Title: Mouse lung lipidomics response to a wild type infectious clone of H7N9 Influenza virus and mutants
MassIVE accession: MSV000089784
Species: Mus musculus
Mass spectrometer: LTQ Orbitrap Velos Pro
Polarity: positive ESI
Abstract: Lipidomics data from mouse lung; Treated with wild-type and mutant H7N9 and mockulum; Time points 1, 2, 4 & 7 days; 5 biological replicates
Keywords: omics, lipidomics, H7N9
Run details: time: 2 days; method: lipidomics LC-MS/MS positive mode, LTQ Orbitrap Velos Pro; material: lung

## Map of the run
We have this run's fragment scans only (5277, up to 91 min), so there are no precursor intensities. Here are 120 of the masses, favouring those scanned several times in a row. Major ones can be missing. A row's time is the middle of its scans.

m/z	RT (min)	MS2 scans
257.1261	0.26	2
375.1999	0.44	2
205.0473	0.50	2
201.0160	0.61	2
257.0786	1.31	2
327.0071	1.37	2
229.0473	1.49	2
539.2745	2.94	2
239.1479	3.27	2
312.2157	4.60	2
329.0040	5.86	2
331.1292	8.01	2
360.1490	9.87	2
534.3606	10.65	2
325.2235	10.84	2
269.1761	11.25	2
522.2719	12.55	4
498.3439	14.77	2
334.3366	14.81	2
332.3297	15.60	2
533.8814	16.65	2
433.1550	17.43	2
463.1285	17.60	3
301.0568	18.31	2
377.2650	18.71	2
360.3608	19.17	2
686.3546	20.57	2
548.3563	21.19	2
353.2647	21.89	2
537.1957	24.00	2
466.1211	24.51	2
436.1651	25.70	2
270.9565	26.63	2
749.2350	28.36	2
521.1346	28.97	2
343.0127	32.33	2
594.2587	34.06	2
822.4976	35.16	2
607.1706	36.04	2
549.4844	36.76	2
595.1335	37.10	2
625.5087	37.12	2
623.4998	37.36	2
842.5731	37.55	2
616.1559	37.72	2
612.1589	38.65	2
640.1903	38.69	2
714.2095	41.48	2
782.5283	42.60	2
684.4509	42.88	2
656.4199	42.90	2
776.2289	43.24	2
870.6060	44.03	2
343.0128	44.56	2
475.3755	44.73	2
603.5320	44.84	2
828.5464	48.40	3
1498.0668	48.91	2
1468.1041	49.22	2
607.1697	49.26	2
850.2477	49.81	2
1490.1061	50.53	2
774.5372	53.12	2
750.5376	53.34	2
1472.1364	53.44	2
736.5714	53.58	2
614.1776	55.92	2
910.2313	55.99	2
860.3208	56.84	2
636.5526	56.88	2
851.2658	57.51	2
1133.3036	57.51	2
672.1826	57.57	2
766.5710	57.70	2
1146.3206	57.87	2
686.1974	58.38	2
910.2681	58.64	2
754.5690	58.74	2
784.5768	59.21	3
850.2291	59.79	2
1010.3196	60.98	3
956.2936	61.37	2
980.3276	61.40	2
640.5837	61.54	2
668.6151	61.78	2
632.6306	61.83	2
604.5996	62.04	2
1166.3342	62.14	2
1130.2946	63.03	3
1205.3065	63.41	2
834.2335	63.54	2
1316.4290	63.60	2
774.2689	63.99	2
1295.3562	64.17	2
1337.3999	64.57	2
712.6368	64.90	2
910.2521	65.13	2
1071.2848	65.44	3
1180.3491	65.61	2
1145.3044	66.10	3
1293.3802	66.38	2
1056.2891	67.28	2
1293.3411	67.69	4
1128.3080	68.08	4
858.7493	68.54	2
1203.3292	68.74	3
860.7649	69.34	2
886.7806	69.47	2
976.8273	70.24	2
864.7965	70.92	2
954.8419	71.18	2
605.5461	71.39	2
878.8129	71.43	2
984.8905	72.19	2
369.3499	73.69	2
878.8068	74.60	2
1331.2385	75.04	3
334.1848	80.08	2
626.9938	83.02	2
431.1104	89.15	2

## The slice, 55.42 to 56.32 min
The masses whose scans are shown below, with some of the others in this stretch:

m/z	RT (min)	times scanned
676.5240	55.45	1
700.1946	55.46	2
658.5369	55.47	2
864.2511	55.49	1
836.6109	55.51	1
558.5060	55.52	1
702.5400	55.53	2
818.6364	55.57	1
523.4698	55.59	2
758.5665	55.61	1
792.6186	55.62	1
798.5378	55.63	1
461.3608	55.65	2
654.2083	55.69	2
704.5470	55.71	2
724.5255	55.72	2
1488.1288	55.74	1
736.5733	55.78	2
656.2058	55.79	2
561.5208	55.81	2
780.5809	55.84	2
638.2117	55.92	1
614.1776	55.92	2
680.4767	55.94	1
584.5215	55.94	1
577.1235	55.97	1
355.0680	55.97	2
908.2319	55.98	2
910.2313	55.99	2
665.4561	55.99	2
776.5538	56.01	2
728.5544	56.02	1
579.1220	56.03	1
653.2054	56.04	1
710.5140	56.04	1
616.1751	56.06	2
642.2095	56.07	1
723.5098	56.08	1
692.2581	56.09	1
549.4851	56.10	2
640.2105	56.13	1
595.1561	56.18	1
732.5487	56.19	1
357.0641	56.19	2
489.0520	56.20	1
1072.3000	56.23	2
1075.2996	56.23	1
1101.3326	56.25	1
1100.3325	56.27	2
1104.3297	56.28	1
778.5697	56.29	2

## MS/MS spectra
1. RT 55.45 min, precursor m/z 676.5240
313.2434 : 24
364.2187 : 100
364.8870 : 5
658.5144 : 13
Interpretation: The ion is C37H75NO7P+. This scan alone may not settle the call.

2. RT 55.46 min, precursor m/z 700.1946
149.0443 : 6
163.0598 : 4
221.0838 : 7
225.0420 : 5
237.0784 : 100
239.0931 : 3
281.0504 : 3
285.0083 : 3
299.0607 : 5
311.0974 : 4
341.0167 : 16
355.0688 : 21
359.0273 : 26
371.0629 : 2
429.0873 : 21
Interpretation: Reads as siloxane background ion. Confidence 0.95.

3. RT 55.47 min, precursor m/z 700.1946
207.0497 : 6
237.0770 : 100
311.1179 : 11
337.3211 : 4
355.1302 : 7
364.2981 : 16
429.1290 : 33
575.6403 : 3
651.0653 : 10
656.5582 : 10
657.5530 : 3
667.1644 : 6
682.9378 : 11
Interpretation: Reads as siloxane background ion. This scan alone may not settle the call. Confidence 0.93.

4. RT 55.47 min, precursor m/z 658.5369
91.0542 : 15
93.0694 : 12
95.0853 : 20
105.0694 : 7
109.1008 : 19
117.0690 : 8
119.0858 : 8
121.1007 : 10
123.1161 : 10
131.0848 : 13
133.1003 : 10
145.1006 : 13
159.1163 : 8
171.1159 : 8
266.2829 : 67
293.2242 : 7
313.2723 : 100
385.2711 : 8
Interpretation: The ion is C41H72NO5+. Confidence 1.00. Likely class: Glycerolipids.
Annotated peaks: 91.0542: C7H7+ | 93.0694: C7H9+ | 95.0853: C7H11+ | 105.0694: C8H9+ | 109.1008: C8H13+ | 117.0690: C9H9+ | 119.0858: C9H11+ | 121.1007: C9H13+ | 123.1161: C9H15+ | 131.0848: C10H11+ | 133.1003: C10H13+ | 145.1006: C11H13+ | 159.1163: C12H15+ | 171.1159: C13H15+ | 266.2829: C18H36N+ | 293.2242: C22H29+ | 313.2723: C19H37O3+ | 385.2711: C25H37O3+

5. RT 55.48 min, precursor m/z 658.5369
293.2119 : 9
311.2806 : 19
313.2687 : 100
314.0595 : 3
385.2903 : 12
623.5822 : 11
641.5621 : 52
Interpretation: Tentative composition C41H72NO5+. This scan alone may not settle the call. Some main peaks are unassigned, so the spectrum may be mixed.

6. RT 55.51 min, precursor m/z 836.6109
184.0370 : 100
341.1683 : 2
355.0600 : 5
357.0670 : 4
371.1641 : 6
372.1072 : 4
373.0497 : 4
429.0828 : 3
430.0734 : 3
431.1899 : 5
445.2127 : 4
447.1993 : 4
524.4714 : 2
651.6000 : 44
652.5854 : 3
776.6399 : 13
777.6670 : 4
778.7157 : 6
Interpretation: Tentatively the lipid PC 40:5 (C48H86NO8P, [M+H]+). Confidence 0.59.
Annotated peaks: 184.0370: C4H11NO5P+ | 371.1641: C25H23O3+

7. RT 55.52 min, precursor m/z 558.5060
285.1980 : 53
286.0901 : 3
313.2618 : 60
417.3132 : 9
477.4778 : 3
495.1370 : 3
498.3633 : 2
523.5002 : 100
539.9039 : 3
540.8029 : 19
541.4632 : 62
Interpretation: Tentative composition C33H68NO5+. This scan alone may not settle the call.

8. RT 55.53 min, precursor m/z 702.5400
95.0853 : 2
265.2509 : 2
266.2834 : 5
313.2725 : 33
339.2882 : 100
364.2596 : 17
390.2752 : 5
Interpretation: The ion is C39H77NO7P+. Confidence 0.99. Likely class: Glycerophospholipids.
Annotated peaks: 266.2834: C18H36N+ | 313.2725: C19H37O3+ | 339.2882: C21H39O3+ | 364.2596: C18H39NO4P+ | 390.2752: C20H41NO4P+

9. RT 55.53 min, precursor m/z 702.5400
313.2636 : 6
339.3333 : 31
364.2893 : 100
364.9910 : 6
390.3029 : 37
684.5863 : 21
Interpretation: The ion is C39H77NO7P+. Confidence 0.97. Likely class: Glycerophospholipids. This scan alone may not settle the call.

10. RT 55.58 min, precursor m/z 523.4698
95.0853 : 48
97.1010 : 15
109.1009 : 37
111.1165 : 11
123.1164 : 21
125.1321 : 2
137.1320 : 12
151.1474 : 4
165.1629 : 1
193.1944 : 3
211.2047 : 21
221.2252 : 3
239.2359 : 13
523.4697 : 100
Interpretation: The ion is C33H63O4+. Confidence 0.96. Likely class: Glycerolipids.
Annotated peaks: 95.0853: C7H11+ | 97.1010: C7H13+ | 109.1009: C8H13+ | 111.1165: C8H15+ | 123.1164: C9H15+ | 125.1321: C9H17+ | 137.1320: C10H17+ | 151.1474: C11H19+ | 193.1944: C14H25+ | 211.2047: C14H27O+ | 221.2252: C16H29+ | 239.2359: C16H31O+ | 523.4697: precursor

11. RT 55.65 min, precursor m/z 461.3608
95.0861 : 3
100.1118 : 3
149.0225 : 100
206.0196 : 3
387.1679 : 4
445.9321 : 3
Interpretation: Likely formula C29H48O4 ([M+H]+, ion C29H49O4+). Confidence 0.92. Likely class: Benzene and substituted derivatives.
Annotated peaks: 149.0225: C8H5O3+
Structure candidates for C29H48O4 [M+H]+, most likely first: 1-O-decyl 2-O-undecyl benzene-1,2-dicarboxylate, CCCCCCCCCCCOC(=O)c1ccccc1C(=O)OCCCCCCCCCC, p=0.16 | 2-henicosoxycarbonylbenzoic acid, CCCCCCCCCCCCCCCCCCCCCOC(=O)c1ccccc1C(=O)O, p=0.10 | 2-O-heptan-2-yl 1-O-tetradecyl benzene-1,2-dicarboxylate, CCCCCCCCCCCCCCOC(=O)c1ccccc1C(=O)OC(C)CCCCC, p=0.03 | none of these, p=0.71

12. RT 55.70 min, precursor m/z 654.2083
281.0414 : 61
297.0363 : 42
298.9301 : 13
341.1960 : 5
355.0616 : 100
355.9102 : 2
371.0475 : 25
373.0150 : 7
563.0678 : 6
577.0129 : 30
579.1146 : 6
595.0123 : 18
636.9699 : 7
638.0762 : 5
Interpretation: Reads as siloxane background ion. This scan alone may not settle the call. Confidence 0.93.

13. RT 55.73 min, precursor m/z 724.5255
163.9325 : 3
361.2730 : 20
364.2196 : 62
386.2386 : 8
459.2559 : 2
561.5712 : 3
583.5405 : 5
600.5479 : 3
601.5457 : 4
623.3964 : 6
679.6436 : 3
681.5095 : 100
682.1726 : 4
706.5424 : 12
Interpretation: Likely formula C41H74NO7P ([M+H]+, ion C41H75NO7P+). Confidence 0.80. Likely class: Glycerophospholipids. This scan alone may not settle the call.
Annotated peaks: 361.2730: C23H37O3+ | 583.5405: C40H71O2+ (CH4NO5P lost) | 681.5095: C39H72NO6P+•

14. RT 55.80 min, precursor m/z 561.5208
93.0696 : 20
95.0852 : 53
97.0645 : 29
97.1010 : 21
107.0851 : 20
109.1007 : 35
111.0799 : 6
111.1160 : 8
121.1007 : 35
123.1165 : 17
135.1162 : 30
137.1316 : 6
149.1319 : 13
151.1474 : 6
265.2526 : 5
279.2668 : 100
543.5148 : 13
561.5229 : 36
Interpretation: Likely formula C37H68O3 ([M+H]+, ion C37H69O3+). Confidence 0.82.
Annotated peaks: 93.0696: C7H9+ | 95.0852: C7H11+ | 97.0645: C6H9O+ | 97.1010: C7H13+ | 107.0851: C8H11+ | 109.1007: C8H13+ | 111.0799: C7H11O+ | 111.1160: C8H15+ | 121.1007: C9H13+ | 123.1165: C9H15+ | 135.1162: C10H15+ | 137.1316: C10H17+ | 149.1319: C11H17+ | 151.1474: C11H19+ | 265.2526: C18H33O+ | 279.2668: C19H35O+ | 543.5148: C37H67O2+ (H2O lost) | 561.5229: precursor

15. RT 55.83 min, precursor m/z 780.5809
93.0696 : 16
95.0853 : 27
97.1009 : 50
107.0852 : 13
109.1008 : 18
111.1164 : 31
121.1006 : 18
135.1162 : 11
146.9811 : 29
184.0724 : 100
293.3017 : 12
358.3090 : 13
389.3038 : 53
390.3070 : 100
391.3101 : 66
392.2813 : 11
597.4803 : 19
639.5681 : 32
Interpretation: By mass alone: 135.1162 C10H15+, 121.1006 C9H13+, 111.1164 C8H15+, 109.1008 C8H13+, 107.0852 C8H11+, 97.1009 C7H13+, 95.0853 C7H11+, 93.0696 C7H9+. No confident formula. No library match.

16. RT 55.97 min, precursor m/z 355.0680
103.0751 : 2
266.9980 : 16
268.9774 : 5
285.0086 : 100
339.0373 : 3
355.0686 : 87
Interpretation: Reads as siloxane background ion. Confidence 0.95.

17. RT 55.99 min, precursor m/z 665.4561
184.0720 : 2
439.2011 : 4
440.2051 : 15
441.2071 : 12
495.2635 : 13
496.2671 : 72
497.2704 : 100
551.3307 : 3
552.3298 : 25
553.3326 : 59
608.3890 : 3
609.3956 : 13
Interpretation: Tentative composition C42H64O4P+. What was isolated is the M+2 isotope of that ion.

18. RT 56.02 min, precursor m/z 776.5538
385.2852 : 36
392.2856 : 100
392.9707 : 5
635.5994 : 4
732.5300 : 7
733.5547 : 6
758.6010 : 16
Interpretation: Tentative composition C45H79NO7P+. This scan alone may not settle the call.

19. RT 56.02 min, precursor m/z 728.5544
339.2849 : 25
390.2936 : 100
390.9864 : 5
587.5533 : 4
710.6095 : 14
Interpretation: Tentative composition C41H79NO7P+. This scan alone may not settle the call.

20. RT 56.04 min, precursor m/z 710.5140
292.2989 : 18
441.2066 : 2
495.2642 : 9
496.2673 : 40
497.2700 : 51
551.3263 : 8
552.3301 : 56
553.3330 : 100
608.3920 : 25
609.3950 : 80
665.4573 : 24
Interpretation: Neutral losses: C2H7N to 665.4573. Tentative formulas, best first: C40H72NO9+ 0.32. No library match.

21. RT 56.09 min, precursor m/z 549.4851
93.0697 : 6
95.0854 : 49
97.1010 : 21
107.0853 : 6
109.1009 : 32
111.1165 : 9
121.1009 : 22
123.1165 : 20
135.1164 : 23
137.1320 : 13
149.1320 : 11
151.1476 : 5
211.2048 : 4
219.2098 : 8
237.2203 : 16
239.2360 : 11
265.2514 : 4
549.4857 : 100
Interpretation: Likely formula C35H66O5 ([M+H-H2O]+, ion C35H65O4+). Confidence 0.92. Likely class: Glycerolipids.
Annotated peaks: 93.0697: C7H9+ | 95.0854: C7H11+ | 97.1010: C7H13+ | 107.0853: C8H11+ | 109.1009: C8H13+ | 111.1165: C8H15+ | 121.1009: C9H13+ | 123.1165: C9H15+ | 135.1164: C10H15+ | 137.1320: C10H17+ | 149.1320: C11H17+ | 151.1476: C11H19+ | 211.2048: C14H27O+ | 219.2098: C16H27+ | 237.2203: C16H29O+ | 239.2360: C16H31O+ | 265.2514: C18H33O+ | 549.4857: precursor

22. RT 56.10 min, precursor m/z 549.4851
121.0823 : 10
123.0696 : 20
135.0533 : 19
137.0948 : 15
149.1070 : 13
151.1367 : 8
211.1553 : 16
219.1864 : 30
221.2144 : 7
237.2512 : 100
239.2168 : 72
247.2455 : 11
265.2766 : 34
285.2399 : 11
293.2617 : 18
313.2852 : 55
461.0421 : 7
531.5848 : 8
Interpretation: The ion is C35H65O4+. This scan alone may not settle the call. Some main peaks are unassigned, so the spectrum may be mixed.

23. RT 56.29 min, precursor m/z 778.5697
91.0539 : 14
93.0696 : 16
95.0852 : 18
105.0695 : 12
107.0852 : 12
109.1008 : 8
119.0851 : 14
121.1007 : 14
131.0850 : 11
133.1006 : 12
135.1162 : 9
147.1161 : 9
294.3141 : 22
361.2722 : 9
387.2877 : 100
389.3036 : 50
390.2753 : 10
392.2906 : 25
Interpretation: The ion is C45H81NO7P+. Confidence 0.99. Likely class: Glycerophospholipids.
Annotated peaks: 91.0539: C7H7+ | 93.0696: C7H9+ | 95.0852: C7H11+ | 105.0695: C8H9+ | 107.0852: C8H11+ | 109.1008: C8H13+ | 119.0851: C9H11+ | 121.1007: C9H13+ | 131.0850: C10H11+ | 133.1006: C10H13+ | 135.1162: C10H15+ | 147.1161: C11H15+ | 294.3141: C20H40N+ | 361.2722: C23H37O3+ | 387.2877: C25H39O3+ | 389.3036: C25H41O3+ | 390.2753: C20H41NO4P+ | 392.2906: C20H43NO4P+

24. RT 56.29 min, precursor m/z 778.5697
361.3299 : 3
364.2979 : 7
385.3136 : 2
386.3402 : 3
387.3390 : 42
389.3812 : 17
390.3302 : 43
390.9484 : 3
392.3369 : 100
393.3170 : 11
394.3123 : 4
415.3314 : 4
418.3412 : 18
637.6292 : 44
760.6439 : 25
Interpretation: The ion is C45H81NO7P+. This scan alone may not settle the call.

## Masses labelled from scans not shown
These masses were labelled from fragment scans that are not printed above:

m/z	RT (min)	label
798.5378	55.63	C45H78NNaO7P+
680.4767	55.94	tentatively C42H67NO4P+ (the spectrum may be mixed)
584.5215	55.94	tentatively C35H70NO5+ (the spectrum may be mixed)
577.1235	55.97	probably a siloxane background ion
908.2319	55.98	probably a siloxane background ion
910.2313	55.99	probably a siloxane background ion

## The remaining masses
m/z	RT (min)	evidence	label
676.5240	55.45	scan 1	probably C37H75NO7P+
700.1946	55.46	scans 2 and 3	probably a siloxane background ion
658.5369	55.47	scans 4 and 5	C41H72NO5+
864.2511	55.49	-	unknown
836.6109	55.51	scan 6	tentatively PC 40:5, C48H86NO8P [M+H]+
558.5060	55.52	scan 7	tentatively C33H68NO5+
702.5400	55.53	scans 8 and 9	C39H77NO7P+
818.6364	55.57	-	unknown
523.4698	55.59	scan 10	C33H63O4+
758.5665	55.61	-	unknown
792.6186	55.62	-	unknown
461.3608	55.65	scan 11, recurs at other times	probably C29H48O4 [M+H]+ (perhaps background, or a peak's tail)
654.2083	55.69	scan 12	probably a siloxane background ion
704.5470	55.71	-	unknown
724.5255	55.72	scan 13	probably C41H74NO7P [M+H]+
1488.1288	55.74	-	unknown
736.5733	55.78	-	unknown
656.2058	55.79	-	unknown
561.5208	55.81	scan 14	probably C37H68O3 [M+H]+
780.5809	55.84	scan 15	unknown
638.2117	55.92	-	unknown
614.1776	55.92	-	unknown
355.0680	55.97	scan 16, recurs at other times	probably a siloxane background ion (perhaps background, or a peak's tail)
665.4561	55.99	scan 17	perhaps an isotope peak of C42H64O4P+
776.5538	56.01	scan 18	tentatively C45H79NO7P+
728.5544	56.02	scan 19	tentatively C41H79NO7P+
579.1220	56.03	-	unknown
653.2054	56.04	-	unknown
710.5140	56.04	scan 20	unknown
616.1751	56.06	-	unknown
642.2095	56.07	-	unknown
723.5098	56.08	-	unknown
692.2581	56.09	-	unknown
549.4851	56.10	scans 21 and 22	probably C35H66O5 [M+H-H2O]+
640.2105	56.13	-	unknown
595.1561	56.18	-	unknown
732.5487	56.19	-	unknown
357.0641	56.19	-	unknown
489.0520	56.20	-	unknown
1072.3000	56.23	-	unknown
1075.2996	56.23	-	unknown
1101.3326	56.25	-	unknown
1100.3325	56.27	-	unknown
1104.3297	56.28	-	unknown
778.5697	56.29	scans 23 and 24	C45H81NO7P+